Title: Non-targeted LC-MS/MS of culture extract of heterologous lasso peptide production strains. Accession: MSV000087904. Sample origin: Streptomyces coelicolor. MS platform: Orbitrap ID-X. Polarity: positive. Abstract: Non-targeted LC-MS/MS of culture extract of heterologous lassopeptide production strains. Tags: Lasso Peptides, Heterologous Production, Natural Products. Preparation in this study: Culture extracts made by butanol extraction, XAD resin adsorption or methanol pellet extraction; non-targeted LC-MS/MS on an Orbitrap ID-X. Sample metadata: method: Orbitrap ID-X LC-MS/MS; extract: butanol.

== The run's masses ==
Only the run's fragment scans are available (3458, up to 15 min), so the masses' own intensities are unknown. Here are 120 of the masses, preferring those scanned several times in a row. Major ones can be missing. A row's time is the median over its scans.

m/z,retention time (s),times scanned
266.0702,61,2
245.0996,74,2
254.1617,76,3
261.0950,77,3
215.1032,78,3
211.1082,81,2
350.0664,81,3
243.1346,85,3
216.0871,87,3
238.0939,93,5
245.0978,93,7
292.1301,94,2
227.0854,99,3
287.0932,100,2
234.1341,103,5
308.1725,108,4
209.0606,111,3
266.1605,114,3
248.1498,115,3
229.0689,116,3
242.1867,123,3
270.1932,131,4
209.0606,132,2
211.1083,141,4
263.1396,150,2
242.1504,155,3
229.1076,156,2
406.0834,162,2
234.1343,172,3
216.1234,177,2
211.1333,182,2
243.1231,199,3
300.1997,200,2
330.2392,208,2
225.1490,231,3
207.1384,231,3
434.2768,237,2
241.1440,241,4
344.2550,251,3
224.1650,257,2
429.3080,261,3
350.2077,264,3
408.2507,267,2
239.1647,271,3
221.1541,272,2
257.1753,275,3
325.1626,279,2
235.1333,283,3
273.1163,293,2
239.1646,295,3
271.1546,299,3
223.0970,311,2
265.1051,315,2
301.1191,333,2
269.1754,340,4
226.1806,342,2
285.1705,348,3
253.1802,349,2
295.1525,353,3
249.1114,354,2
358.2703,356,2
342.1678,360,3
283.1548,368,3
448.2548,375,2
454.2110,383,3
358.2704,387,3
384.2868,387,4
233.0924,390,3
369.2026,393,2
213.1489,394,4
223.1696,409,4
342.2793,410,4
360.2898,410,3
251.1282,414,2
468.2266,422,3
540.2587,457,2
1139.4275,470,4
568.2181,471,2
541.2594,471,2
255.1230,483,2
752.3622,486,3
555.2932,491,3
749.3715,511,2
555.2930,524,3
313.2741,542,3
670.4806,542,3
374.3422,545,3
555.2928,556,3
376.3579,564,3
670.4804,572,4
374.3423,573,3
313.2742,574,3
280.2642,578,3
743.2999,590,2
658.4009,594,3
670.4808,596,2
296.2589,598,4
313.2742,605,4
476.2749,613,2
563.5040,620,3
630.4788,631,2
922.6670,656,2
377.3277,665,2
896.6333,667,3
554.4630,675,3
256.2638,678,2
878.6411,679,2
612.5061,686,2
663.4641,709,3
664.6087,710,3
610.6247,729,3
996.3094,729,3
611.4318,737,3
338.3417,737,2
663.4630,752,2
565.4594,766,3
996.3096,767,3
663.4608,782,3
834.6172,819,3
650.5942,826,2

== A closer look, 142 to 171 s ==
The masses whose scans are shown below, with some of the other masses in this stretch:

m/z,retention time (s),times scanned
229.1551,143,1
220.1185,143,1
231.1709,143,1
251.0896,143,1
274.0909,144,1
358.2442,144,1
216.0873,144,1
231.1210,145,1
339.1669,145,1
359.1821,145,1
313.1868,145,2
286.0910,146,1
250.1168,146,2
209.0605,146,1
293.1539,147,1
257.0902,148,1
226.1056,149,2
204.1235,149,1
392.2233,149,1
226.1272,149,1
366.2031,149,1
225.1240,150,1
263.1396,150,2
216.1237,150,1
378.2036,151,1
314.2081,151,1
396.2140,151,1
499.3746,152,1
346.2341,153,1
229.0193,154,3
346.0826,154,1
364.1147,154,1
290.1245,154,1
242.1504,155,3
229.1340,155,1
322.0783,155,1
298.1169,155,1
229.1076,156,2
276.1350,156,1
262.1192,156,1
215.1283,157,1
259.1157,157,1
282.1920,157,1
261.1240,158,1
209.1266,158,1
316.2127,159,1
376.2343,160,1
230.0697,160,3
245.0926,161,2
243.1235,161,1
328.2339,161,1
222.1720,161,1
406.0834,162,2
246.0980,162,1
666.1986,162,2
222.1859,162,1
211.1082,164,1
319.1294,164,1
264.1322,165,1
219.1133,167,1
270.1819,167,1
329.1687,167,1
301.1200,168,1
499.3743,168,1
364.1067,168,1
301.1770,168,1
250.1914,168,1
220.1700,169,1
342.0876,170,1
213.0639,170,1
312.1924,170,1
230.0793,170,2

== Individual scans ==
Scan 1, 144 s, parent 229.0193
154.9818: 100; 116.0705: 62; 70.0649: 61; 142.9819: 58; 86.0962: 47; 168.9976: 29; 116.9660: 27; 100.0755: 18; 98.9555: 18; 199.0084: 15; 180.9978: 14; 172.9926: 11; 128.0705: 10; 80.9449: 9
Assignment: Losses from the precursor: CH2O to 199.0084, C2H4O2 to 168.9976.

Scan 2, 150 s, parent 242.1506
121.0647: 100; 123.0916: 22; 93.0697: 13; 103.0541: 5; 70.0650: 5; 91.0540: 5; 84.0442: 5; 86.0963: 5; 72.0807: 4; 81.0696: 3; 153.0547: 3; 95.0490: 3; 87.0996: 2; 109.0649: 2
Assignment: [M+H]+ of C11H19N3O3; a weak lead is CC(C)CC1NC(=O)C(CCC(N)=O)NC1=O or something close to it. A better scan would help confirm this.
Peak formulas, by exact mass:
- 70.0650 C4H8N+
- 84.0442 C4H6NO+
- 86.0963 C5H12N+
- 91.0540 C7H7+
- 93.0697 C7H9+
- 103.0541 C8H7+
- 121.0647 C8H9O+
- 123.0916 C7H11N2+

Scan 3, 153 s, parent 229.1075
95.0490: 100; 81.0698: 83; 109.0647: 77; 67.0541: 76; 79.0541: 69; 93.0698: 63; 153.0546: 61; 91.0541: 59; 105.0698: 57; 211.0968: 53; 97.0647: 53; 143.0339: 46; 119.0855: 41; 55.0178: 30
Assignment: C11H17O5+; most likely C11H16O5 as [M+H]+. No structure assigned.
Peak formulas, by exact mass:
- 55.0178 C3H3O+
- 67.0541 C5H7+
- 79.0541 C6H7+
- 81.0698 C6H9+
- 91.0541 C7H7+
- 93.0698 C7H9+
- 95.0490 C6H7O+
- 97.0647 C6H9O+
- 105.0698 C8H9+
- 109.0647 C7H9O+
- 119.0855 C9H11+
- 143.0339 C6H7O4+ (loss of C5H10O)
- 153.0546 C8H9O3+ (loss of C3H8O2)
- 211.0968 C11H15O4+ (loss of H2O)

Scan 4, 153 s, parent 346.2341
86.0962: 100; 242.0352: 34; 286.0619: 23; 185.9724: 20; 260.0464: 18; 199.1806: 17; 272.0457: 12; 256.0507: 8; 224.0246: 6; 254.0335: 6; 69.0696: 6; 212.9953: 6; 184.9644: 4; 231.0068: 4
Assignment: Ion formula probably C16H32N3O5+.
Candidates for C16H31N3O5 [M+H]+, with the chance of each:
- Ile-Ile-Thr, CCC(C)C(N)C(=O)NC(C(=O)NC(C(=O)O)C(C)O)C(C)CC (0.14)
- Leu-Ile-Thr, CCC(C)C(NC(=O)C(N)CC(C)C)C(=O)NC(C(=O)O)C(C)O (0.10)
- Ile-Leu-Thr, CCC(C)C(N)C(=O)NC(CC(C)C)C(=O)NC(C(=O)O)C(C)O (0.05)
- none of these (0.71)
Peak formulas, by exact mass:
- 69.0696 C5H9+
- 86.0962 C5H12N+
- 199.1806 C11H23N2O+

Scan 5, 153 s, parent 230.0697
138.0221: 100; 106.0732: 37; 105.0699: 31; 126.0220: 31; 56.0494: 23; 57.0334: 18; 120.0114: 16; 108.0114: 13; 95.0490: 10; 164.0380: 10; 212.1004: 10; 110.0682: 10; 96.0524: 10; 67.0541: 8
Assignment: Likely TES, O=S(=O)(O)CCNC(CO)(CO)CO (C6H15NO6S, [M+H]+). Likely class: Organic sulfonic acids and derivatives.
Candidates for C6H15NO6S [M+H]+, with the chance of each:
- TES, O=S(=O)(O)CCNC(CO)(CO)CO (0.83)
- none of these (0.17)
Peak formulas, by exact mass:
- 56.0494 C3H6N+
- 57.0334 C3H5O+
- 67.0541 C5H7+
- 95.0490 C6H7O+
- 108.0114 C2H6NO2S+
- 120.0114 C3H6NO2S+
- 126.0220 C2H8NO3S+
- 138.0221 C3H8NO3S+ (loss of C3H8O3)
- 164.0380 C5H10NO3S+

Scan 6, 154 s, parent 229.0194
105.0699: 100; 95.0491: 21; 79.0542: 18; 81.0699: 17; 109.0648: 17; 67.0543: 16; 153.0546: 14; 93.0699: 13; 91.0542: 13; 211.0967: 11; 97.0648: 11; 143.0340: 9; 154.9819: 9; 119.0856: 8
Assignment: Tentative formulas, best first: C9H10ClN2OS+ 0.12.

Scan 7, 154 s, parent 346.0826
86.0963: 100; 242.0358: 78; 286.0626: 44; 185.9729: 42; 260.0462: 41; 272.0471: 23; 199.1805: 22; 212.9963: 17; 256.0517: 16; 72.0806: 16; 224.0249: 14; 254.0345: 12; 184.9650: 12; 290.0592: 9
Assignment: By mass alone: 86.0963 C5H12N+, 72.0806 C4H10N+.

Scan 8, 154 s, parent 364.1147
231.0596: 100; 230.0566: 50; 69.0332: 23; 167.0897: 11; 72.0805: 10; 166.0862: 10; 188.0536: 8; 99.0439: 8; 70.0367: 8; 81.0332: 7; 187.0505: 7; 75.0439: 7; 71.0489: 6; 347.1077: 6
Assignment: C16H18N3O7+; most likely C16H17N3O7 as [M+H]+. No structure assigned.

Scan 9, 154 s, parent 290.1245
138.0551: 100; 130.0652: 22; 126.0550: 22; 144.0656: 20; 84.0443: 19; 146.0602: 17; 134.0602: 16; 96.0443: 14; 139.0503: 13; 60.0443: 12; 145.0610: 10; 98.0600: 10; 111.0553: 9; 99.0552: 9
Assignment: Ion formula probably C12H20NO7+. A better scan would help confirm this.
Candidates for C12H19NO7 [M+H]+, with the chance of each:
- C=C(C)C(=O)OC1OC(CO)C(O)C(O)C1NC(C)=O (0.10)
- CC(=O)N(C(=O)C1CC1)C1C(O)OC(CO)C(O)C1O (in silico) (0.03)
- none of these (0.87)
Peak formulas, by exact mass:
- 60.0443 C2H6NO+
- 84.0443 C4H6NO+
- 96.0443 C5H6NO+
- 98.0600 C5H8NO+
- 126.0550 C6H8NO2+
- 130.0652 C9H8N+
- 134.0602 C8H8NO+
- 138.0551 C7H8NO2+
- 144.0656 C6H10NO3+
- 146.0602 C9H8NO+

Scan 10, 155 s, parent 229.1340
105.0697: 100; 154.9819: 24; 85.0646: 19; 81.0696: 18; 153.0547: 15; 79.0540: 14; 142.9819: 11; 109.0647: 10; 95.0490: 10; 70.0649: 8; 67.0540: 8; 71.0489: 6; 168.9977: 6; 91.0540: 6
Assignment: C14H17N2O+; most likely C14H16N2O as [M+H]+. No structure assigned.
Peak formulas, by exact mass:
- 67.0540 C5H7+
- 70.0649 C4H8N+
- 71.0489 C4H7O+
- 79.0540 C6H7+
- 81.0696 C6H9+
- 85.0646 C5H9O+
- 91.0540 C7H7+
- 95.0490 C6H7O+
- 105.0697 C8H9+
- 109.0647 C7H9O+

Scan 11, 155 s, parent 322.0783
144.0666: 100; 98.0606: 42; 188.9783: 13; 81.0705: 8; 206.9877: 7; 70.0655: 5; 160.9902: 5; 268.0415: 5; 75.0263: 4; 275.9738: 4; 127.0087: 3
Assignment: By mass alone: 98.0606 C5H8NO+, 81.0705 C6H9+, 70.0655 C4H8N+.

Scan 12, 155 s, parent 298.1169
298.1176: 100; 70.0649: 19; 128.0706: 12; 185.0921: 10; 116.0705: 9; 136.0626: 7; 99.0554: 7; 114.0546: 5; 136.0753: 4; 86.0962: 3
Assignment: [M+Na]+ of C14H17N3O3; a weak lead is tryptophylalanine, CC(NC(=O)C(N)Cc1c[nH]c2ccccc12)C(=O)O or something close to it. Likely class: Carboxylic acids and derivatives. This ion alone may not settle the call.
Peak formulas, by exact mass:
- 70.0649 C4H8N+
- 86.0962 C5H12N+
- 99.0554 C4H7N2O+
- 114.0546 C5H8NO2+
- 116.0705 C5H10NO2+
- 128.0706 C6H10NO2+
- 136.0626 C7H8N2O+•
- 136.0753 C8H10NO+
- 185.0921 C8H13N2O3+
- 298.1176 C14H17N3NaO3+ precursor

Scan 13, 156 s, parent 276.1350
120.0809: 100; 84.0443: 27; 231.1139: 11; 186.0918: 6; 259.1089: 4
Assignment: Appears at about the same time as scan 12, and together they fit one molecule, C14H17N3O3, as [M+Na]+ there and [M+H]+ here. From this scan alone: [M+H]+ of C14H17N3O3; a weak lead is Cyclo(S-Phe-S-Gln), NC(=O)CCC1NC(=O)C(Cc2ccccc2)NC1=O or something close to it.
Peak formulas, by exact mass:
- 84.0443 C4H6NO+
- 120.0809 C8H10N+
- 186.0918 C12H12NO+ (loss of C2H6N2O2)

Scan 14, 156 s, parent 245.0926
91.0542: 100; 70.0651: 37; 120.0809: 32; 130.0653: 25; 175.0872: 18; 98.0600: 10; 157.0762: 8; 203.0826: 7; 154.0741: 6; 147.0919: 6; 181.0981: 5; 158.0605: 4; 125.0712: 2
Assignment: C13H13N2O3+; most likely C13H12N2O3 as [M+H]+. No structure assigned.
Candidates, with the chance of each:
- 1-acetyl-3-benzylidenepiperazine-2,5-dione, CC(=O)N1CC(=O)NC(=Cc2ccccc2)C1=O as [M+H]+ (0.18)
- O=C(O)CC1NC(=O)C(Cc2ccccc2)NC1=O as [M+H-H2O]+ (0.11)
- none of these (0.71)
Peak formulas, by exact mass:
- 70.0651 C4H8N+
- 91.0542 C7H7+
- 98.0600 C5H8NO+
- 120.0809 C8H10N+
- 130.0653 C9H8N+
- 147.0919 C9H11N2+ (loss of C4H2O3)
- 157.0762 C10H9N2+ (loss of C3H4O3)
- 158.0605 C10H8NO+ (loss of C3H5NO2)
- 175.0872 C10H11N2O+ (loss of C3H2O2)

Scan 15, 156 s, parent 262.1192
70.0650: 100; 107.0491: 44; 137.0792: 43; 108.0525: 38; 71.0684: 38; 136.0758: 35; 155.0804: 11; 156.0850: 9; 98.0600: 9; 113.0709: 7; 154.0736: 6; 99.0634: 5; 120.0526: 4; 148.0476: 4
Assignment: Likely Trp-gly, NC(Cc1c[nH]c2ccccc12)C(=O)NCC(=O)O or a close isomer (C13H15N3O3, [M+H]+). Likely class: Carboxylic acids and derivatives. A better scan would help confirm this.
Peak formulas, by exact mass:
- 70.0650 C4H8N+
- 98.0600 C5H8NO+
- 107.0491 C7H7O+
- 113.0709 C5H9N2O+
- 136.0758 C8H10NO+

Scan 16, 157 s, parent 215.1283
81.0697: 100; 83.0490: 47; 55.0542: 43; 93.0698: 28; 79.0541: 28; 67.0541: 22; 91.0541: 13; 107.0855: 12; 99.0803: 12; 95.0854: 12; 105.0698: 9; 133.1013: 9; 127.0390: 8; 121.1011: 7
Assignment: C11H19O4+; most likely C11H18O4 as [M+H]+. No structure assigned.
Peak formulas, by exact mass:
- 55.0542 C4H7+
- 67.0541 C5H7+
- 79.0541 C6H7+
- 81.0697 C6H9+
- 83.0490 C5H7O+
- 91.0541 C7H7+
- 93.0698 C7H9+
- 95.0854 C7H11+
- 99.0803 C6H11O+
- 105.0698 C8H9+
- 107.0855 C8H11+
- 121.1011 C9H13+ (loss of C2H6O4)
- 127.0390 C6H7O3+ (loss of C5H12O)
- 133.1013 C10H13+

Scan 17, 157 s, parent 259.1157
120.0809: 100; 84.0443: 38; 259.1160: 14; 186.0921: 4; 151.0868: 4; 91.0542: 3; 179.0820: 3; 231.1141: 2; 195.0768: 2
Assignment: By mass alone: 120.0809 C8H10N+, 84.0443 C4H6NO+.

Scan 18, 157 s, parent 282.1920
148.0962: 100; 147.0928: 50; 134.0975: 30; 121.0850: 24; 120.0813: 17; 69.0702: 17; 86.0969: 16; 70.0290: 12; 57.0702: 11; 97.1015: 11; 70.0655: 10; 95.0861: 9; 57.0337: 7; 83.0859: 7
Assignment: By mass alone: 148.0962 C6H14NO3+, 86.0969 C5H12N+, 70.0655 C4H8N+, 70.0290 C3H4NO+, 69.0702 C5H9+, 57.0702 C4H9+, 57.0337 C3H5O+.

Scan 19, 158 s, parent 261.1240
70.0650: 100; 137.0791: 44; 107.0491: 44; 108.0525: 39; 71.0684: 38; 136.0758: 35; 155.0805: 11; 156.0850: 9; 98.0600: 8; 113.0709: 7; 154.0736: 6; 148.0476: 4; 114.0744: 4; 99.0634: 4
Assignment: cyclo(tyrosyl-prolyl), O=C1NC(Cc2ccc(O)cc2)C(=O)N2CCCC12 or a close isomer (C14H16N2O3, [M+H]+). Likely class: Carboxylic acids and derivatives.
Candidates for C14H16N2O3 [M+H]+, with the chance of each:
- cyclo(tyrosyl-prolyl), O=C1NC(Cc2ccc(O)cc2)C(=O)N2CCCC12 (0.40)
- O=C1NC2CCCN(C2=O)C1Cc1ccc(O)cc1 (0.04)
- none of these (0.56)
Peak formulas, by exact mass:
- 70.0650 C4H8N+
- 98.0600 C5H8NO+
- 107.0491 C7H7O+
- 113.0709 C5H9N2O+
- 136.0758 C8H10NO+
- 155.0805 C7H11N2O2+

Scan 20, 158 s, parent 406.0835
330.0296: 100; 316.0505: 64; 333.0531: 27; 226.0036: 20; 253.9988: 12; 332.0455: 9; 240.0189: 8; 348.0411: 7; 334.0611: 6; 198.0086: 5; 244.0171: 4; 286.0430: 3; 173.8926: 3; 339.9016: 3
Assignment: Tentative formulas, best first: C19H17N3NaO4S+ 0.19.

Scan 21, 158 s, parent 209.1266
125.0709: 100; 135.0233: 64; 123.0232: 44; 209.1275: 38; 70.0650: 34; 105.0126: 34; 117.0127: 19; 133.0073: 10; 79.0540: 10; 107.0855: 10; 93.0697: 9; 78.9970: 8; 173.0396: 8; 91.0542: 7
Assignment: By mass alone: 125.0709 C6H9N2O+, 107.0855 C8H11+, 93.0697 C7H9+, 91.0542 C7H7+, 79.0540 C6H7+, 70.0650 C4H8N+.

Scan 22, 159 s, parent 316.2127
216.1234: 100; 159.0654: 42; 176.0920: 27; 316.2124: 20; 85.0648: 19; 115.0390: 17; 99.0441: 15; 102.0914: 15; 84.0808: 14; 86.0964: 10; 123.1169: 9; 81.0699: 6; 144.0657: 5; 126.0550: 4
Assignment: Tentatively COC(=O)CCC(=O)OCCN1C(C)(C)CC(O)CC1(C)C (C16H29NO5, [M+H]+).
Candidates for C16H29NO5 [M+H]+, with the chance of each:
- COC(=O)CCC(=O)OCCN1C(C)(C)CC(O)CC1(C)C (0.65)
- C=C(CC(=O)OC)OOCCN1C(C)(C)CC(O)CC1(C)C (0.06)
- COC(=O)CCC(=O)OCCN1C(C)(C)CCC(O)C1(C)C (0.03)
- none of these (0.26)
Peak formulas, by exact mass:
- 81.0699 C6H9+
- 84.0808 C5H10N+
- 85.0648 C5H9O+
- 86.0964 C5H12N+
- 99.0441 C5H7O2+
- 102.0914 C5H12NO+
- 115.0390 C5H7O3+
- 123.1169 C9H15+
- 144.0657 C6H10NO3+
- 159.0654 C7H11O4+
- 176.0920 C7H14NO4+
- 216.1234 C10H18NO4+
- 316.2124 C16H30NO5+ precursor

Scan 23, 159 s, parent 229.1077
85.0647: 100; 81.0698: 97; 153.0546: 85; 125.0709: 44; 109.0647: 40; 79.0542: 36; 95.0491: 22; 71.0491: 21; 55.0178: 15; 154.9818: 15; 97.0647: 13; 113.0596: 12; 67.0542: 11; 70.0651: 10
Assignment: C11H17O5+; most likely C11H16O5 as [M+H]+. No structure assigned.
Peak formulas, by exact mass:
- 55.0178 C3H3O+
- 67.0542 C5H7+
- 71.0491 C4H7O+
- 79.0542 C6H7+
- 81.0698 C6H9+
- 85.0647 C5H9O+
- 95.0491 C6H7O+
- 97.0647 C6H9O+
- 109.0647 C7H9O+
- 113.0596 C6H9O2+
- 153.0546 C8H9O3+ (loss of C3H8O2)

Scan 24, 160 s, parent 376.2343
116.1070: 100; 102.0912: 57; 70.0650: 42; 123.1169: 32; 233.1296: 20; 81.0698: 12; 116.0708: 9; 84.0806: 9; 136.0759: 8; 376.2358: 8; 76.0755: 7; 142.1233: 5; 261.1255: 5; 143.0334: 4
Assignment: By mass alone: 136.0759 C8H10NO+, 123.1169 C9H15+, 116.1070 C6H14NO+, 116.0708 C5H10NO2+, 102.0912 C5H12NO+, 84.0806 C5H10N+, 81.0698 C6H9+, 76.0755 C3H10NO+, 70.0650 C4H8N+. Tentative formulas, best first: C18H34NO7+ 0.48.

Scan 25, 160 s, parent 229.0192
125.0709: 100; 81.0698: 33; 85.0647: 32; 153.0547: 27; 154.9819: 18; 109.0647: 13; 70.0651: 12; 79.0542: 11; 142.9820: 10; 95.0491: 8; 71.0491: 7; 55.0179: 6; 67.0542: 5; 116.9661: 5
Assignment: No confident match or formula.

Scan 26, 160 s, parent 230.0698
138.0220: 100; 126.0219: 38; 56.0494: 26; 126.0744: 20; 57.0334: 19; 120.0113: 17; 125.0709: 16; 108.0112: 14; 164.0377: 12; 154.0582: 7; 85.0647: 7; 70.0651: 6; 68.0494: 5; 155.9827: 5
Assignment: C6H16NO6S+; most likely C6H15NO6S as [M+H]+. No structure assigned. Likely class: Organic sulfonic acids and derivatives.
Candidates for C6H15NO6S [M+H]+, with the chance of each:
- TES, O=S(=O)(O)CCNC(CO)(CO)CO (0.21)
- none of these (0.79)
Peak formulas, by exact mass:
- 56.0494 C3H6N+
- 57.0334 C3H5O+
- 68.0494 C4H6N+
- 70.0651 C4H8N+
- 85.0647 C5H9O+
- 108.0112 C2H6NO2S+
- 120.0113 C3H6NO2S+
- 126.0219 C2H8NO3S+
- 138.0220 C3H8NO3S+ (loss of C3H8O3)
- 164.0377 C5H10NO3S+

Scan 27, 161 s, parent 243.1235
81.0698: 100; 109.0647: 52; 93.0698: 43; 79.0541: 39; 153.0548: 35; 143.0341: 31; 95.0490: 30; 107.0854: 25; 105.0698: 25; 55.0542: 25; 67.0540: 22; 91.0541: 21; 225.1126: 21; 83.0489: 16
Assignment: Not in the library, but it fragments like Jasmonic acid (CCC=CCC1C(=O)CCC1CC(=O)O) offset by +31.9898 = +O2. Ion C12H19O5+, neutral C12H18O5. The formula is firmer than the structure.
Peak formulas, by exact mass:
- 55.0542 C4H7+
- 67.0540 C5H7+
- 79.0541 C6H7+
- 81.0698 C6H9+
- 83.0489 C5H7O+
- 91.0541 C7H7+
- 93.0698 C7H9+
- 95.0490 C6H7O+
- 105.0698 C8H9+
- 107.0854 C8H11+
- 109.0647 C7H9O+

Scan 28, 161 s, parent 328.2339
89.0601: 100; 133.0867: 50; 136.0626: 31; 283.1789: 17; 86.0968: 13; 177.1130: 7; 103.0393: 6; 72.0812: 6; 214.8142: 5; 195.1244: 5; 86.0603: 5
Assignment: Tentatively CCOCCOCCOCCOCCOCCOCCO (C14H30O7, [M+NH4]+). Likely class: Organooxygen compounds.
Candidates for C14H30O7 [M+NH4]+, with the chance of each:
- CCOCCOCCOCCOCCOCCOCCO (0.59)
- none of these (0.41)
Peak formulas, by exact mass:
- 89.0601 C4H9O2+
- 103.0393 C4H7O3+
- 133.0867 C6H13O3+
- 177.1130 C8H17O4+

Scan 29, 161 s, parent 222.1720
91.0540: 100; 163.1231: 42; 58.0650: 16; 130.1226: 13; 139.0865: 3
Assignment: C11H20N5+; most likely C11H19N5 as [M+H]+. No structure assigned.
Peak formulas, by exact mass:
- 58.0650 C3H8N+
- 91.0540 C7H7+
- 163.1231 C10H15N2+ (loss of CH5N3)

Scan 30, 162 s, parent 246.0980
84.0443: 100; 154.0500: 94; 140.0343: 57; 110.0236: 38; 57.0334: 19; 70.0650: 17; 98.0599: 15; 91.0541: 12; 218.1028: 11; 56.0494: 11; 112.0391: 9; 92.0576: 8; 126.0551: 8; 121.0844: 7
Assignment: Composition C10H16NO6+; not identified further.
Peak formulas, by exact mass:
- 56.0494 C3H6N+
- 57.0334 C3H5O+
- 70.0650 C4H8N+
- 84.0443 C4H6NO+
- 91.0541 C7H7+
- 98.0599 C5H8NO+
- 110.0236 C5H4NO2+
- 112.0391 C5H6NO2+
- 126.0551 C6H8NO2+
- 140.0343 C6H6NO3+
- 154.0500 C7H8NO3+ (loss of C3H8O3)
- 218.1028 C9H16NO5+ (loss of CO)

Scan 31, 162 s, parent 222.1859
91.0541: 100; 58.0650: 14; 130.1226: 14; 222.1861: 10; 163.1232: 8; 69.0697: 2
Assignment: C14H24NO+; most likely C14H24NO as [M]+. No structure assigned. Likely class: Benzene and substituted derivatives.
Candidates for C14H24NO [M]+, with the chance of each:
- C[N+](C)(CCCCCO)Cc1ccccc1 (in silico) (0.15)
- none of these (0.85)
Peak formulas, by exact mass:
- 58.0650 C3H8N+
- 91.0541 C7H7+
- 130.1226 C7H16NO+ (loss of C7H8)
- 222.1861 C14H24NO+ precursor

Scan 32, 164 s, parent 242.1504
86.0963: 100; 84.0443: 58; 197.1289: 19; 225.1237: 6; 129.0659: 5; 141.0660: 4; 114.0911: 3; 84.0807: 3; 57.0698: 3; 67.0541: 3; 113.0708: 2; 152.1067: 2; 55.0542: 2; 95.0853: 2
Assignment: [M+H]+ of C11H19N3O3; a weak lead is CC(C)CC1NC(=O)C(CCC(N)=O)NC1=O or something close to it. Likely class: Carboxylic acids and derivatives.
Peak formulas, by exact mass:
- 84.0443 C4H6NO+
- 86.0963 C5H12N+
- 129.0659 C5H9N2O2+
- 197.1289 C10H17N2O2+ (loss of CH3NO)
- 225.1237 C11H17N2O3+ (loss of NH3)

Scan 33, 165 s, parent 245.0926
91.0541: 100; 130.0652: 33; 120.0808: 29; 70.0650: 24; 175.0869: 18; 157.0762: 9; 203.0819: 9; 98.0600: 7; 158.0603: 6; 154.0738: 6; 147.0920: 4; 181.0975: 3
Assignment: C13H13N2O3+; most likely C13H12N2O3 as [M+H]+. No structure assigned.
Candidates, with the chance of each:
- 1-acetyl-3-benzylidenepiperazine-2,5-dione, CC(=O)N1CC(=O)NC(=Cc2ccccc2)C1=O as [M+H]+ (0.18)
- O=C(O)CC1NC(=O)C(Cc2ccccc2)NC1=O as [M+H-H2O]+ (0.11)
- none of these (0.71)
Peak formulas, by exact mass:
- 70.0650 C4H8N+
- 91.0541 C7H7+
- 98.0600 C5H8NO+
- 120.0808 C8H10N+
- 130.0652 C9H8N+
- 147.0920 C9H11N2+ (loss of C4H2O3)
- 157.0762 C10H9N2+ (loss of C3H4O3)
- 158.0603 C10H8NO+ (loss of C3H5NO2)
- 175.0869 C10H11N2O+ (loss of C3H2O2)
- 203.0819 C11H11N2O2+ (loss of C2H2O)

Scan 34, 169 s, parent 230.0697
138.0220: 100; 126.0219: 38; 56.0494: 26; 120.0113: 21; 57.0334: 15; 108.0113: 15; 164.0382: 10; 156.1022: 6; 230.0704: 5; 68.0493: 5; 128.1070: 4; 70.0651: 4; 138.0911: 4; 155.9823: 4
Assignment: C6H16NO6S+; most likely C6H15NO6S as [M+H]+. No structure assigned.
Candidates for C6H15NO6S [M+H]+, with the chance of each:
- TES, O=S(=O)(O)CCNC(CO)(CO)CO (0.22)
- none of these (0.78)
Peak formulas, by exact mass:
- 56.0494 C3H6N+
- 57.0334 C3H5O+
- 68.0493 C4H6N+
- 70.0651 C4H8N+
- 108.0113 C2H6NO2S+
- 120.0113 C3H6NO2S+
- 126.0219 C2H8NO3S+
- 138.0220 C3H8NO3S+ (loss of C3H8O3)
- 164.0382 C5H10NO3S+
- 230.0704 C6H16NO6S+ precursor

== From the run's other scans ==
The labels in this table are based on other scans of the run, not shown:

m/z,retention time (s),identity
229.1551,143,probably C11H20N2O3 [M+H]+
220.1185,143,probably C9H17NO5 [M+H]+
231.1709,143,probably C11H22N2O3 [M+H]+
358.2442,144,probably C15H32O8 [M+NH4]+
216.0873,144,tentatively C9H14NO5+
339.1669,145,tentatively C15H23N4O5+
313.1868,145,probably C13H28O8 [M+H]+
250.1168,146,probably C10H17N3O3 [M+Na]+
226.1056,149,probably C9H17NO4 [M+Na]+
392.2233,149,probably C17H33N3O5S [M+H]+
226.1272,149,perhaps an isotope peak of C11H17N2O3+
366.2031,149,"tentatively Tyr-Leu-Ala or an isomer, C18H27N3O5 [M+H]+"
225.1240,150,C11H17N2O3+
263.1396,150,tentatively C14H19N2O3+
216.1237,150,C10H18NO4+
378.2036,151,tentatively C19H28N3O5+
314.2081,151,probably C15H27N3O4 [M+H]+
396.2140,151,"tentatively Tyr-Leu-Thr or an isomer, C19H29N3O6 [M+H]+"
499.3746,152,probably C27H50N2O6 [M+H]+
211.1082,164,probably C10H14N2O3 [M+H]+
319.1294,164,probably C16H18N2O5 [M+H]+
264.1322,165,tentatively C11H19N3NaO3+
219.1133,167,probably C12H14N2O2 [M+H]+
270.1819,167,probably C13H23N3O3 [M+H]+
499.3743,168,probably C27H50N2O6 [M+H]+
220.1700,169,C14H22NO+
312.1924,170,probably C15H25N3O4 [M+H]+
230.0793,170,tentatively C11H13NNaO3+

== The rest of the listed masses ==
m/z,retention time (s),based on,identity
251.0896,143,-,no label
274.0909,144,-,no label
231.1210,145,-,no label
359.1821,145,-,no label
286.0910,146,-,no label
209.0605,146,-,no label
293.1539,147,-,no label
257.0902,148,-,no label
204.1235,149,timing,probably [M+H]+ of the molecule that gives 226.1056 (C9H17NO4)
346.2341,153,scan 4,tentatively C16H32N3O5+
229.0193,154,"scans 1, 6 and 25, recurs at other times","no label (perhaps background, or a peak's tail)"
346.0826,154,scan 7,no label
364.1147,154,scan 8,probably C16H17N3O7 [M+H]+
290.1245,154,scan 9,tentatively C12H20NO7+
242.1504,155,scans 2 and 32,"tentatively CC(C)CC1NC(=O)C(CCC(N)=O)NC1=O or an isomer, C11H19N3O3 [M+H]+"
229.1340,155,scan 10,probably C14H16N2O [M+H]+
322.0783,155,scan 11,no label
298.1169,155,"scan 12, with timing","tentatively tryptophylalanine or an isomer, C14H17N3O3 [M+Na]+, though it may just be [M+Na]+ of the molecule that gives 276.1350 (tentatively Cyclo(S-Phe-S-Gln) or an isomer)"
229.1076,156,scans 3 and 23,probably C11H16O5 [M+H]+
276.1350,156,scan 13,"tentatively Cyclo(S-Phe-S-Gln) or an isomer, C14H17N3O3 [M+H]+"
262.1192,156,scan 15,"likely Trp-gly or an isomer, C13H15N3O3 [M+H]+"
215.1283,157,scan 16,probably C11H18O4 [M+H]+
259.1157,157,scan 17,no label
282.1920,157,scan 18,no label
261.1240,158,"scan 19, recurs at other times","cyclo(tyrosyl-prolyl) or an isomer, C14H16N2O3 [M+H]+ (perhaps background, or a peak's tail)"
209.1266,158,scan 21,no label
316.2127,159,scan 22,"tentatively COC(=O)CCC(=O)OCCN1C(C)(C)CC(O)CC1(C)C, C16H29NO5 [M+H]+, usually a lab contaminant"
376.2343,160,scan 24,no label
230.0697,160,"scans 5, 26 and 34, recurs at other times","likely TES, C6H15NO6S [M+H]+, usually a lab contaminant (perhaps background, or a peak's tail)"
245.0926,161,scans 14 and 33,probably C13H12N2O3 [M+H]+
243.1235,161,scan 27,C12H19O5+
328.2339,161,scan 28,"tentatively CCOCCOCCOCCOCCOCCOCCO, C14H30O7 [M+NH4]+, usually a lab contaminant"
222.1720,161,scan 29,probably C11H19N5 [M+H]+
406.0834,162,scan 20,no label
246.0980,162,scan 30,C10H16NO6+
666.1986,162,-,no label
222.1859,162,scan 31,probably C14H24NO [M]+
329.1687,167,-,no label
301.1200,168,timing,probably [M+H-H2O]+ of the molecule that gives 319.1294 (C16H18N2O5)
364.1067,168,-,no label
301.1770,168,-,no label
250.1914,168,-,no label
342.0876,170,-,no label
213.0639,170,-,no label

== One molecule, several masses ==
- At 149 s, 2 masses probably come from one molecule, C9H17NO4: 226.1056 [M+Na]+ and 204.1235 [M+H]+.
- At 164 s, 2 masses probably come from one molecule, C16H18N2O5: 319.1294 [M+H]+ and 301.1200 [M+H-H2O]+.